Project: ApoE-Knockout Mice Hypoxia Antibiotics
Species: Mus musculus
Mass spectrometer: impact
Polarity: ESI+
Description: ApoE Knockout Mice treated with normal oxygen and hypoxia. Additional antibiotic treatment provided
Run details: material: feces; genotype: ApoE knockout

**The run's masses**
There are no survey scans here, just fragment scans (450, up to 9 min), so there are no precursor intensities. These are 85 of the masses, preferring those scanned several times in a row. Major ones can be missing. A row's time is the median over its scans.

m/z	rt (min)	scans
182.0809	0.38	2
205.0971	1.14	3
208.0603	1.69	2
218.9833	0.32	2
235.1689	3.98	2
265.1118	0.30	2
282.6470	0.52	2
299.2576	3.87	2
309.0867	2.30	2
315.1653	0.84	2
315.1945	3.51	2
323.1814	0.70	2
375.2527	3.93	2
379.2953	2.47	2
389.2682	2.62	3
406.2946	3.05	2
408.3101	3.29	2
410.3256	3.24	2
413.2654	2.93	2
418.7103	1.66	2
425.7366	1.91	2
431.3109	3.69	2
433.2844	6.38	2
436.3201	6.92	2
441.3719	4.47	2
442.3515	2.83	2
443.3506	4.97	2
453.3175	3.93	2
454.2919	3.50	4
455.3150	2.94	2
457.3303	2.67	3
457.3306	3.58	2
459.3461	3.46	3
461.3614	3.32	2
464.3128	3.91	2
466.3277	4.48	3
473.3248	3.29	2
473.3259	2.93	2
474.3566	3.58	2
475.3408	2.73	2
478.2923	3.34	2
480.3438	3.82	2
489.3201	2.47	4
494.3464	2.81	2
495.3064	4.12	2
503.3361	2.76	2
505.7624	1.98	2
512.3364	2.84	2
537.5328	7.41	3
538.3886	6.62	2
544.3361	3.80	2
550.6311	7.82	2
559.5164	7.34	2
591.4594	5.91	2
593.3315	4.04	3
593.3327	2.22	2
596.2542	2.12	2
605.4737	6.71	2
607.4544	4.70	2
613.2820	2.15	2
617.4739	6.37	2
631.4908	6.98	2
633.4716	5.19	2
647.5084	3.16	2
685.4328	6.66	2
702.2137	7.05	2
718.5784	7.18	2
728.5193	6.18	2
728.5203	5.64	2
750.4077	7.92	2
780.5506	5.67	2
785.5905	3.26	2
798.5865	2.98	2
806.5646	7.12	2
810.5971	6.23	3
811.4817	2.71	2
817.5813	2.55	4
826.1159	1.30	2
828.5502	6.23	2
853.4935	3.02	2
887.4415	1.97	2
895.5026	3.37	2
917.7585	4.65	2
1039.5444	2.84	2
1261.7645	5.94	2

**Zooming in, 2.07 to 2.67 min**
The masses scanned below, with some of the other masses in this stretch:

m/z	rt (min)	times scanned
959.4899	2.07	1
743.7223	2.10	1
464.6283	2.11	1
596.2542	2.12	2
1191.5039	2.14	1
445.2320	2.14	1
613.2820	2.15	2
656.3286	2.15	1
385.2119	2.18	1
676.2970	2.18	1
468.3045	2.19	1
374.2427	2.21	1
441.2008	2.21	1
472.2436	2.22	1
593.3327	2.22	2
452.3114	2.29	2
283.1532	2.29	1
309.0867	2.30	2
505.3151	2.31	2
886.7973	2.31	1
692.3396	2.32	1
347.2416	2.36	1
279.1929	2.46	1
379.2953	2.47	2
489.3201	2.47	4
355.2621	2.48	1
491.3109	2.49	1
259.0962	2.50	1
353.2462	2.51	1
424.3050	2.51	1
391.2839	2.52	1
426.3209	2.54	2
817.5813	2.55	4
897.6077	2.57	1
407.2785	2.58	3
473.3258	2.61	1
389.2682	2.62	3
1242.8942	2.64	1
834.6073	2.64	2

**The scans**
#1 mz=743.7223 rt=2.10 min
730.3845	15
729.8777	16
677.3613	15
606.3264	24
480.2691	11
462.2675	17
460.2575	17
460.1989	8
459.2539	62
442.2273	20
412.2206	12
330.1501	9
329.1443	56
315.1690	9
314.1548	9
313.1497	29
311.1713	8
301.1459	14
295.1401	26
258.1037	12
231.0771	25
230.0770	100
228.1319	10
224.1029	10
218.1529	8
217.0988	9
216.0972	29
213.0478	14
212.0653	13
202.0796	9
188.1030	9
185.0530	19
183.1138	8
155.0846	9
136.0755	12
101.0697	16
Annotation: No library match. Formula: undetermined. Low-mass fragments fit 155.0846 C12H11+, 136.0755 C8H10NO+, 101.0697 C4H9N2O+.

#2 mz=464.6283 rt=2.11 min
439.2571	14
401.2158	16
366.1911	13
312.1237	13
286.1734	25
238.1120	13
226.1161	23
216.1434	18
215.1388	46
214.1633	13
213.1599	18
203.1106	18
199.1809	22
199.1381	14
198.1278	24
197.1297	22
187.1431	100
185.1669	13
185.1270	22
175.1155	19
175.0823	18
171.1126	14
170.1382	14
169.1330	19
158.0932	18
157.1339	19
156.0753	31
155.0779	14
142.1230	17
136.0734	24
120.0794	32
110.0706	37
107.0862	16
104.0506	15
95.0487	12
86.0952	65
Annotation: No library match. Formula: undetermined. Low-mass fragments fit 169.1330 C9H17N2O+, 156.0753 C6H10N3O2+, 120.0794 C8H10N+, 86.0952 C5H12N+. Often a marker: 120.0794 (phenylalanine immonium), 86.0952 (leucine or isoleucine immonium); isomers are possible.

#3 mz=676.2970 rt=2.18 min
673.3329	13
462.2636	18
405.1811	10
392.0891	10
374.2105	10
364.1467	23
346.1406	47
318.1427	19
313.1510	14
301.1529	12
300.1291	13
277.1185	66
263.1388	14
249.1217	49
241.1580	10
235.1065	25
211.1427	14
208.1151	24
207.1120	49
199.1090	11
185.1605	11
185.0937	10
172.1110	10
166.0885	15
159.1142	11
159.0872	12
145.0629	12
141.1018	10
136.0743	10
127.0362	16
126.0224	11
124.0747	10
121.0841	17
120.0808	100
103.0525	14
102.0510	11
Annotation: Tentative composition C35H42N5O9+.
Assigned peaks: 120.0808 C8H10N+; 124.0747 C7H10NO+; 127.0362 C4H5N3O2+•; 136.0743 C8H10NO+; 141.1018 C7H13N2O+; 145.0629 C8H7N3+•; 159.0872 C5H11N4O2+; 172.1110 C12H14N+; 199.1090 C12H13N3+•; 207.1120 C11H15N2O2+; 211.1427 C11H19N2O2+; 235.1065 C12H15N2O3+; 241.1580 C17H21O+; 249.1217 C13H17N2O3+; 263.1388 C14H19N2O3+; 277.1185 C14H17N2O4+; 301.1529 C17H21N2O3+; 318.1427 C16H20N3O4+; 364.1467 C17H22N3O6+
Structure candidates for C35H41N5O9 [M+H]+, most likely first: NC(Cc1ccccc1)C(=O)NC(CCC(=O)O)C(=O)NC(CO)C(=O)NC(Cc1ccccc1)C(=O)NC(Cc1ccccc1)C(=O)O (in silico): 11%; CC(NC(=O)C(Cc1ccccc1)NC(=O)C(N)CCC(=O)O)C(=O)NC(Cc1ccc(O)cc1)C(=O)NC(Cc1ccccc1)C(=O)O (in silico): 3%; none of these: 86%

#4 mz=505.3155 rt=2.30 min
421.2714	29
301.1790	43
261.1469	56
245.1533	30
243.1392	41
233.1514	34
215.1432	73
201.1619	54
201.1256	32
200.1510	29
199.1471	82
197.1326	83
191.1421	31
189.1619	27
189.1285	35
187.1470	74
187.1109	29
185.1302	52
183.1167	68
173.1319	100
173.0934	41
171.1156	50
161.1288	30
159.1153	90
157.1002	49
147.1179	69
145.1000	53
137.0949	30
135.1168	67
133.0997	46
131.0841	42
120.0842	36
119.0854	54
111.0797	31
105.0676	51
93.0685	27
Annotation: Ion C29H45O7+, likely [M+H]+ of C29H44O7; structure open.
Assigned peaks: 93.0685 C7H9+; 111.0797 C7H11O+; 119.0854 C9H11+; 131.0841 C10H11+; 133.0997 C10H13+; 135.1168 C10H15+; 137.0949 C9H13O+; 145.1000 C11H13+; 157.1002 C12H13+; 159.1153 C12H15+; 171.1156 C13H15+; 173.1319 C13H17+; 183.1167 C14H15+; 187.1109 C13H15O+; 187.1470 C14H19+; 189.1619 C14H21+; 191.1421 C13H19O+; 197.1326 C15H17+; 199.1471 C15H19+; 201.1256 C14H17O+; 201.1619 C15H21+; 215.1432 C15H19O+; 233.1514 C15H21O2+; 245.1533 C16H21O2+; 261.1469 C16H21O3+; 301.1790 C19H25O3+; 421.2714 C28H37O3+

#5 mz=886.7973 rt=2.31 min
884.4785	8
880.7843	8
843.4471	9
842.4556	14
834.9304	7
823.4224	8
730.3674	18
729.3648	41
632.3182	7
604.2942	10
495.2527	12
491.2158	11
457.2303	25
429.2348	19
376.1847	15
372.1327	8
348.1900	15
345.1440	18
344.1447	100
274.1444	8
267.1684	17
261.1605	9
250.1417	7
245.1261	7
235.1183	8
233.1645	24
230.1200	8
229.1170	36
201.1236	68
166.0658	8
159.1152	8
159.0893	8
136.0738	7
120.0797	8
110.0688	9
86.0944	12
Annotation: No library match. Formula: undetermined. Low-mass fragments fit 159.1152 C12H15+, 120.0797 C8H10N+.

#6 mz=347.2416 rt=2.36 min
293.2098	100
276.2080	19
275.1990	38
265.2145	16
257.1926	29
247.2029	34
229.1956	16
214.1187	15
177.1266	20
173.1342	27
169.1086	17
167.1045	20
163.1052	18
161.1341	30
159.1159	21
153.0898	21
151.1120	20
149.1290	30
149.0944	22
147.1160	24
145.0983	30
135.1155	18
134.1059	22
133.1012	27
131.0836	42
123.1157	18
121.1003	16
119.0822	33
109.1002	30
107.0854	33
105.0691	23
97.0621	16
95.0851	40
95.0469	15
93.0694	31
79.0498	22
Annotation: Ion C18H35O6+, likely [M+H]+ of C18H34O6; structure open.

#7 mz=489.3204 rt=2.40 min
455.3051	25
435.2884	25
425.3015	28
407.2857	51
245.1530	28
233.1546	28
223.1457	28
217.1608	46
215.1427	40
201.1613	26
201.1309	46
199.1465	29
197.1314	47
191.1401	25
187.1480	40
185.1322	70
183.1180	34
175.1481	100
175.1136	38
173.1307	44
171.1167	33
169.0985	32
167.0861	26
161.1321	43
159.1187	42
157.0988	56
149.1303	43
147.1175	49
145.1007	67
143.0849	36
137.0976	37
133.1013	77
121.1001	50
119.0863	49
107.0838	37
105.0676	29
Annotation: Ion formula C29H45O6+; adduct and structure open.
Assigned peaks: 121.1001 C9H13+; 133.1013 C10H13+; 143.0849 C11H11+; 145.1007 C11H13+; 161.1321 C12H17+; 171.1167 C13H15+; 173.1307 C13H17+; 175.1481 C13H19+; 185.1322 C14H17+; 187.1480 C14H19+; 197.1314 C15H17+; 199.1465 C15H19+; 215.1427 C15H19O+; 223.1457 C17H19+; 245.1530 C16H21O2+; 425.3015 C28H41O3+ (CH2O2 + H2O lost); 435.2884 C29H39O3+ (3 H2O lost)

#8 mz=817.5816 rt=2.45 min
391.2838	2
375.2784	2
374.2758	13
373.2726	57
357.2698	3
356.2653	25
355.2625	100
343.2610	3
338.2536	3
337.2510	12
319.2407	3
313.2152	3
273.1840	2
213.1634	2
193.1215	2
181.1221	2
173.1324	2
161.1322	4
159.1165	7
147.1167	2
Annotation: Ion formula C48H81O10+; adduct and structure open. Likely class: Steroids and steroid derivatives.
Assigned peaks: 159.1165 C12H15+; 337.2510 C24H33O+; 355.2625 C24H35O2+; 373.2726 C24H37O3+

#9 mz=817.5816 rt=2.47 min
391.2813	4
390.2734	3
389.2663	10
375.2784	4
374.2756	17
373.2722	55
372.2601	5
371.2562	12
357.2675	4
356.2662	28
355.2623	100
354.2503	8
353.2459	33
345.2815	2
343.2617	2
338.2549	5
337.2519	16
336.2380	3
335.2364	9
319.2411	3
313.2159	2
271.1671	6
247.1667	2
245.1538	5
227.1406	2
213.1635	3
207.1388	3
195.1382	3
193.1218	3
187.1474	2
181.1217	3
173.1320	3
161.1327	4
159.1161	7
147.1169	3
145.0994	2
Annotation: Ion formula C48H81O10+; adduct and structure open. Likely class: Steroids and steroid derivatives.
Assigned peaks: 159.1161 C12H15+; 245.1538 C16H21O2+; 271.1671 C18H23O2+; 335.2364 C24H31O+; 337.2519 C24H33O+; 353.2459 C24H33O2+; 355.2623 C24H35O2+; 371.2562 C24H35O3+; 373.2722 C24H37O3+; 389.2663 C24H37O4+

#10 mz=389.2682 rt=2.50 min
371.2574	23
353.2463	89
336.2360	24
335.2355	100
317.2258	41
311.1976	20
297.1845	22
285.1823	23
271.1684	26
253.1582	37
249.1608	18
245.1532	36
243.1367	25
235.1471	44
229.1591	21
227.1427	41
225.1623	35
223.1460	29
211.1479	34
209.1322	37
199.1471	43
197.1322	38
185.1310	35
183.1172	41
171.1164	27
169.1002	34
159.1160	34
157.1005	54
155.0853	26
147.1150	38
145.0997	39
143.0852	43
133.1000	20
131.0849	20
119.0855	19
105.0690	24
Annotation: Ion formula C24H37O4+; adduct and structure open. Likely class: Steroids and steroid derivatives.
Assigned peaks: 105.0690 C8H9+; 119.0855 C9H11+; 131.0849 C10H11+; 133.1000 C10H13+; 143.0852 C11H11+; 145.0997 C11H13+; 155.0853 C12H11+; 157.1005 C12H13+; 159.1160 C12H15+; 169.1002 C13H13+; 171.1164 C13H15+; 185.1310 C14H17+; 197.1322 C15H17+ (C9H20O4 lost); 199.1471 C15H19+ (C9H18O4 lost); 209.1322 C16H17+; 211.1479 C16H19+ (C8H18O4 lost); 225.1623 C17H21+ (C7H16O4 lost); 227.1427 C16H19O+ (C8H18O3 lost); 243.1367 C16H19O2+ (C8H18O2 lost); 245.1532 C16H21O2+ (C8H16O2 lost); 271.1684 C18H23O2+ (C6H14O2 lost); 285.1823 C19H25O2+ (C5H12O2 lost); 311.1976 C21H27O2+; 317.2258 C24H29+; 335.2355 C24H31O+ (3 H2O lost); 353.2463 C24H33O2+ (2 H2O lost); 371.2574 C24H35O3+ (H2O lost)

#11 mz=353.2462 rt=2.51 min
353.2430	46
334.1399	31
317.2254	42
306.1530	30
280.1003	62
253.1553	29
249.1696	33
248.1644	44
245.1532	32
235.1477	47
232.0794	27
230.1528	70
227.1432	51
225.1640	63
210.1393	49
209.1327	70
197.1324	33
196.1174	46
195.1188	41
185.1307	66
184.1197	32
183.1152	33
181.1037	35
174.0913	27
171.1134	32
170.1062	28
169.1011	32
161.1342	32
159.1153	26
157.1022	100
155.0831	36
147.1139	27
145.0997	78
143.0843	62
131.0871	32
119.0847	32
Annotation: Tentative composition C24H33O2+. Possibly formed in the source.

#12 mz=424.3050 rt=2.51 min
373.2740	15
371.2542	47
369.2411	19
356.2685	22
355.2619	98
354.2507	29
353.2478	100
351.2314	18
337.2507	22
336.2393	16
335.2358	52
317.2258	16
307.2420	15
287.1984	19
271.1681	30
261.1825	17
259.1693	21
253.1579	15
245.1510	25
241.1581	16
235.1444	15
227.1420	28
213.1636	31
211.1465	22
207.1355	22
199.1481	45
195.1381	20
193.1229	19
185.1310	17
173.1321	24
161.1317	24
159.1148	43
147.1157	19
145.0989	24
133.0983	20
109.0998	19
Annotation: [M+NH4]+ of C24H38O5; a weak lead is 3-alpha-7-beta-12-keto, CC(CCC(=O)O)C1CCC2C3C(O)CC4CC(O)CCC4(C)C3CC(=O)C12C or something close to it.

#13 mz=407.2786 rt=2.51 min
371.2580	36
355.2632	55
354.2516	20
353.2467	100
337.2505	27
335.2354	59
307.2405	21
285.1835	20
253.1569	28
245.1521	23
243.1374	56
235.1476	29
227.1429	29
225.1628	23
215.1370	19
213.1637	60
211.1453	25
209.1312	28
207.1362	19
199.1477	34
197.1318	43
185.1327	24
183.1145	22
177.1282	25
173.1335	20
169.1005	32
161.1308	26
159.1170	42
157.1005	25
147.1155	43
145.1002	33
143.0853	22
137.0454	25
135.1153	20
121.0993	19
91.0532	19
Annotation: Comes out with scan 12, and together they fit one molecule, C24H38O5, as [M+NH4]+ there and [M+H]+ here. So this ion is probably C24H39O5+.
Assigned peaks: 91.0532 C7H7+; 135.1153 C10H15+; 143.0853 C11H11+; 145.1002 C11H13+; 147.1155 C11H15+; 157.1005 C12H13+; 159.1170 C12H15+; 161.1308 C12H17+; 169.1005 C13H13+; 197.1318 C15H17+; 199.1477 C15H19+; 207.1362 C13H19O2+; 209.1312 C16H17+; 213.1637 C16H21+ (C8H18O5 lost); 245.1521 C16H21O2+ (C8H18O3 lost); 307.2405 C23H31+; 335.2354 C24H31O+; 353.2467 C24H33O2+ (3 H2O lost); 371.2580 C24H35O3+ (2 H2O lost)

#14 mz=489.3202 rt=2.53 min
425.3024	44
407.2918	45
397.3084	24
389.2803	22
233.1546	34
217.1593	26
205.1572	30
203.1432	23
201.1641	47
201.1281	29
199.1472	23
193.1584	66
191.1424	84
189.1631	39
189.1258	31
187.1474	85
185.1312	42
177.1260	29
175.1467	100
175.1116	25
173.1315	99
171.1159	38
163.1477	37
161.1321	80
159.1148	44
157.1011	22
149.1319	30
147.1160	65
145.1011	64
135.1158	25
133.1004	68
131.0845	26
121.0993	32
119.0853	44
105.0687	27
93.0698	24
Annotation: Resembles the [M+H]+ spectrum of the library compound (CC1CCC2(C(=O)O)CCC3(C)C(=CCC4C5(C)C(O)C(O)C(O)C(C)(C)C5CCC43C)C2C1(C)O, m/z 505.3524); the precursor differs by -CH4. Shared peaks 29, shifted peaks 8. Formula C29H44O6, [M+H]+. Treat the relationship as a lead only.
Assigned peaks: 93.0698 C7H9+; 105.0687 C8H9+; 119.0853 C9H11+; 131.0845 C10H11+; 133.1004 C10H13+; 135.1158 C10H15+; 145.1011 C11H13+; 147.1160 C11H15+; 149.1319 C11H17+; 157.1011 C12H13+; 161.1321 C12H17+; 163.1477 C12H19+; 171.1159 C13H15+; 173.1315 C13H17+; 175.1116 C12H15O+; 175.1467 C13H19+; 185.1312 C14H17+; 187.1474 C14H19+; 189.1258 C13H17O+; 189.1631 C14H21+; 191.1424 C13H19O+; 199.1472 C15H19+; 203.1432 C14H19O+; 205.1572 C14H21O+; 389.2803 C28H37O+; 407.2918 C28H39O2+; 425.3024 C28H41O3+ (CH2O2 + H2O lost)

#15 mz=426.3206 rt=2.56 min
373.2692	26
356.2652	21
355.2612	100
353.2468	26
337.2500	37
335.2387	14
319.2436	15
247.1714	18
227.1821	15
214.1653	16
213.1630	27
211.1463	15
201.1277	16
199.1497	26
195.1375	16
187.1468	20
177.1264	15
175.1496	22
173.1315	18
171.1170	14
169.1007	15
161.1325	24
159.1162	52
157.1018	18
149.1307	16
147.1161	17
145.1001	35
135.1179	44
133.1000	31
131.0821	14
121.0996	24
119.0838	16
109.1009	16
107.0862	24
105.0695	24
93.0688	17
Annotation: Tentatively Muricholic acid, CC(CCC(=O)O)C1CCC2C3C(O)C(O)C4CC(O)CCC4(C)C3CCC12C (C24H40O5, [M+NH4]+). Likely class: Steroids and steroid derivatives.
Assigned peaks: 93.0688 C7H9+; 105.0695 C8H9+; 109.1009 C8H13+; 121.0996 C9H13+; 133.1000 C10H13+; 145.1001 C11H13+; 147.1161 C11H15+; 149.1307 C11H17+; 159.1162 C12H15+; 161.1325 C12H17+; 169.1007 C13H13+; 171.1170 C13H15+; 173.1315 C13H17+; 177.1264 C12H17O+; 187.1468 C14H19+; 195.1375 C12H19O2+; 211.1463 C16H19+; 213.1630 C16H21+; 337.2500 C24H33O+; 355.2612 C24H35O2+
Structure candidates for C24H40O5 [M+NH4]+, most likely first: Muricholic acid, CC(CCC(=O)O)C1CCC2C3C(O)C(O)C4CC(O)CCC4(C)C3CCC12C: 70%; CC(CCC(=O)O)C1CCC2C3C(O)CC4CC(O)CCC4(C)C3C(O)CC12C: 5%; none of these: 25%

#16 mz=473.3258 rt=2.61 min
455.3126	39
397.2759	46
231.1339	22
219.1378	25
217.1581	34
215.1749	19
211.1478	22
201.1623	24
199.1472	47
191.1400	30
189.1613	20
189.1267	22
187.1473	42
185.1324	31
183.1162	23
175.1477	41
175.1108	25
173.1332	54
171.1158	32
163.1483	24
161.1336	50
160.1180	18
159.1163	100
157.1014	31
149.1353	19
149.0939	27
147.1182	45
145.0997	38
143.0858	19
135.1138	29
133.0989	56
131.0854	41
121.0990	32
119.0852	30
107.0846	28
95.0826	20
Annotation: Ion formula C29H45O5+; adduct and structure open.
Assigned peaks: 107.0846 C8H11+; 119.0852 C9H11+; 131.0854 C10H11+; 143.0858 C11H11+; 145.0997 C11H13+; 159.1163 C12H15+; 171.1158 C13H15+; 175.1108 C12H15O+; 175.1477 C13H19+; 183.1162 C14H15+; 185.1324 C14H17+; 187.1473 C14H19+; 189.1267 C13H17O+; 199.1472 C15H19+; 201.1623 C15H21+; 211.1478 C16H19+; 217.1581 C15H21O+; 219.1378 C14H19O2+; 455.3126 C29H43O4+ (H2O lost)

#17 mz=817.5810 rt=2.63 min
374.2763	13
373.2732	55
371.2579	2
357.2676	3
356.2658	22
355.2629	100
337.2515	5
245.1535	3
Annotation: Elutes with scan 15, and the two masses fit one molecule, C24H40O5, as [M+NH4]+ there and [2M+H]+ here. That would make the ion C48H81O10+.
Assigned peaks: 337.2515 C24H33O+; 355.2629 C24H35O2+; 373.2732 C24H37O3+

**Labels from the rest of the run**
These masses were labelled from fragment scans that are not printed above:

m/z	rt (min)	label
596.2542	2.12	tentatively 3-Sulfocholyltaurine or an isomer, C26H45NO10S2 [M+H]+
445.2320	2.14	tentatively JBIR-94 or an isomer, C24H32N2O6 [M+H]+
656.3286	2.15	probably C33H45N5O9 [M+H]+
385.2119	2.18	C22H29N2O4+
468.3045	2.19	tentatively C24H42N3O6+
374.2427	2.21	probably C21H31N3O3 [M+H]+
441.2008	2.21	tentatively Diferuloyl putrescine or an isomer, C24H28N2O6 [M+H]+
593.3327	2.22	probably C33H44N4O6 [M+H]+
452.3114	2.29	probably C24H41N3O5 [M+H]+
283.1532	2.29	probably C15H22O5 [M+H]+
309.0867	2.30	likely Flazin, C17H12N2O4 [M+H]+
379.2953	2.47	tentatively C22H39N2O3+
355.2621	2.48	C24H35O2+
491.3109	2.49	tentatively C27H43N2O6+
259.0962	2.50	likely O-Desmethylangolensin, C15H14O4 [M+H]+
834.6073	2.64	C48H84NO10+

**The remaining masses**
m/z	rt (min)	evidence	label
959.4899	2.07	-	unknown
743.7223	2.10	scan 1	unknown
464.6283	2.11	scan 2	unknown
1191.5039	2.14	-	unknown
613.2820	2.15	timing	probably [M+NH4]+ of the molecule that gives 596.2542 (tentatively 3-Sulfocholyltaurine or an isomer)
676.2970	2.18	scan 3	tentatively C35H42N5O9+
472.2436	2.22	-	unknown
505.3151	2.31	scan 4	probably C29H44O7 [M+H]+
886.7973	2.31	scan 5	unknown
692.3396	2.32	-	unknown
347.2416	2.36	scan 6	probably C18H34O6 [M+H]+
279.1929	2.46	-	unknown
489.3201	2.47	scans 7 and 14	probably C29H44O6 [M+H]+
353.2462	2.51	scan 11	tentatively C24H33O2+
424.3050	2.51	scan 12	tentatively 3-alpha-7-beta-12-keto or an isomer, C24H38O5 [M+NH4]+
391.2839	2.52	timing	probably [M+H-H2O]+ of the molecule that gives 426.3209 (tentatively Muricholic acid)
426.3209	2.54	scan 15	tentatively Muricholic acid, C24H40O5 [M+NH4]+
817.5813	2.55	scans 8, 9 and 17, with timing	probably [2M+H]+ of the molecule that gives 426.3209 (tentatively Muricholic acid)
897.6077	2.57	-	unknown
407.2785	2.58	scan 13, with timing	probably [M+H]+ of the molecule that gives 424.3050 (tentatively 3-alpha-7-beta-12-keto or an isomer)
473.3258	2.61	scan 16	C29H45O5+
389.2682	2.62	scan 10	C24H37O4+
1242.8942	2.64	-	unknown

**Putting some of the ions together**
- At 2.12 min, 2 masses probably come from one molecule, tentatively 3-Sulfocholyltaurine or an isomer (C26H45NO10S2): 596.2542 [M+H]+ and 613.2820 [M+NH4]+.
- At 2.51 min, 2 masses probably come from one molecule, tentatively 3-alpha-7-beta-12-keto or an isomer (C24H38O5): 424.3050 [M+NH4]+ and 407.2785 [M+H]+.
- At 2.54 min, 3 masses probably come from one molecule, tentatively Muricholic acid (C24H40O5): 426.3209 [M+NH4]+, 391.2839 [M+H-H2O]+ and 817.5813 [2M+H]+.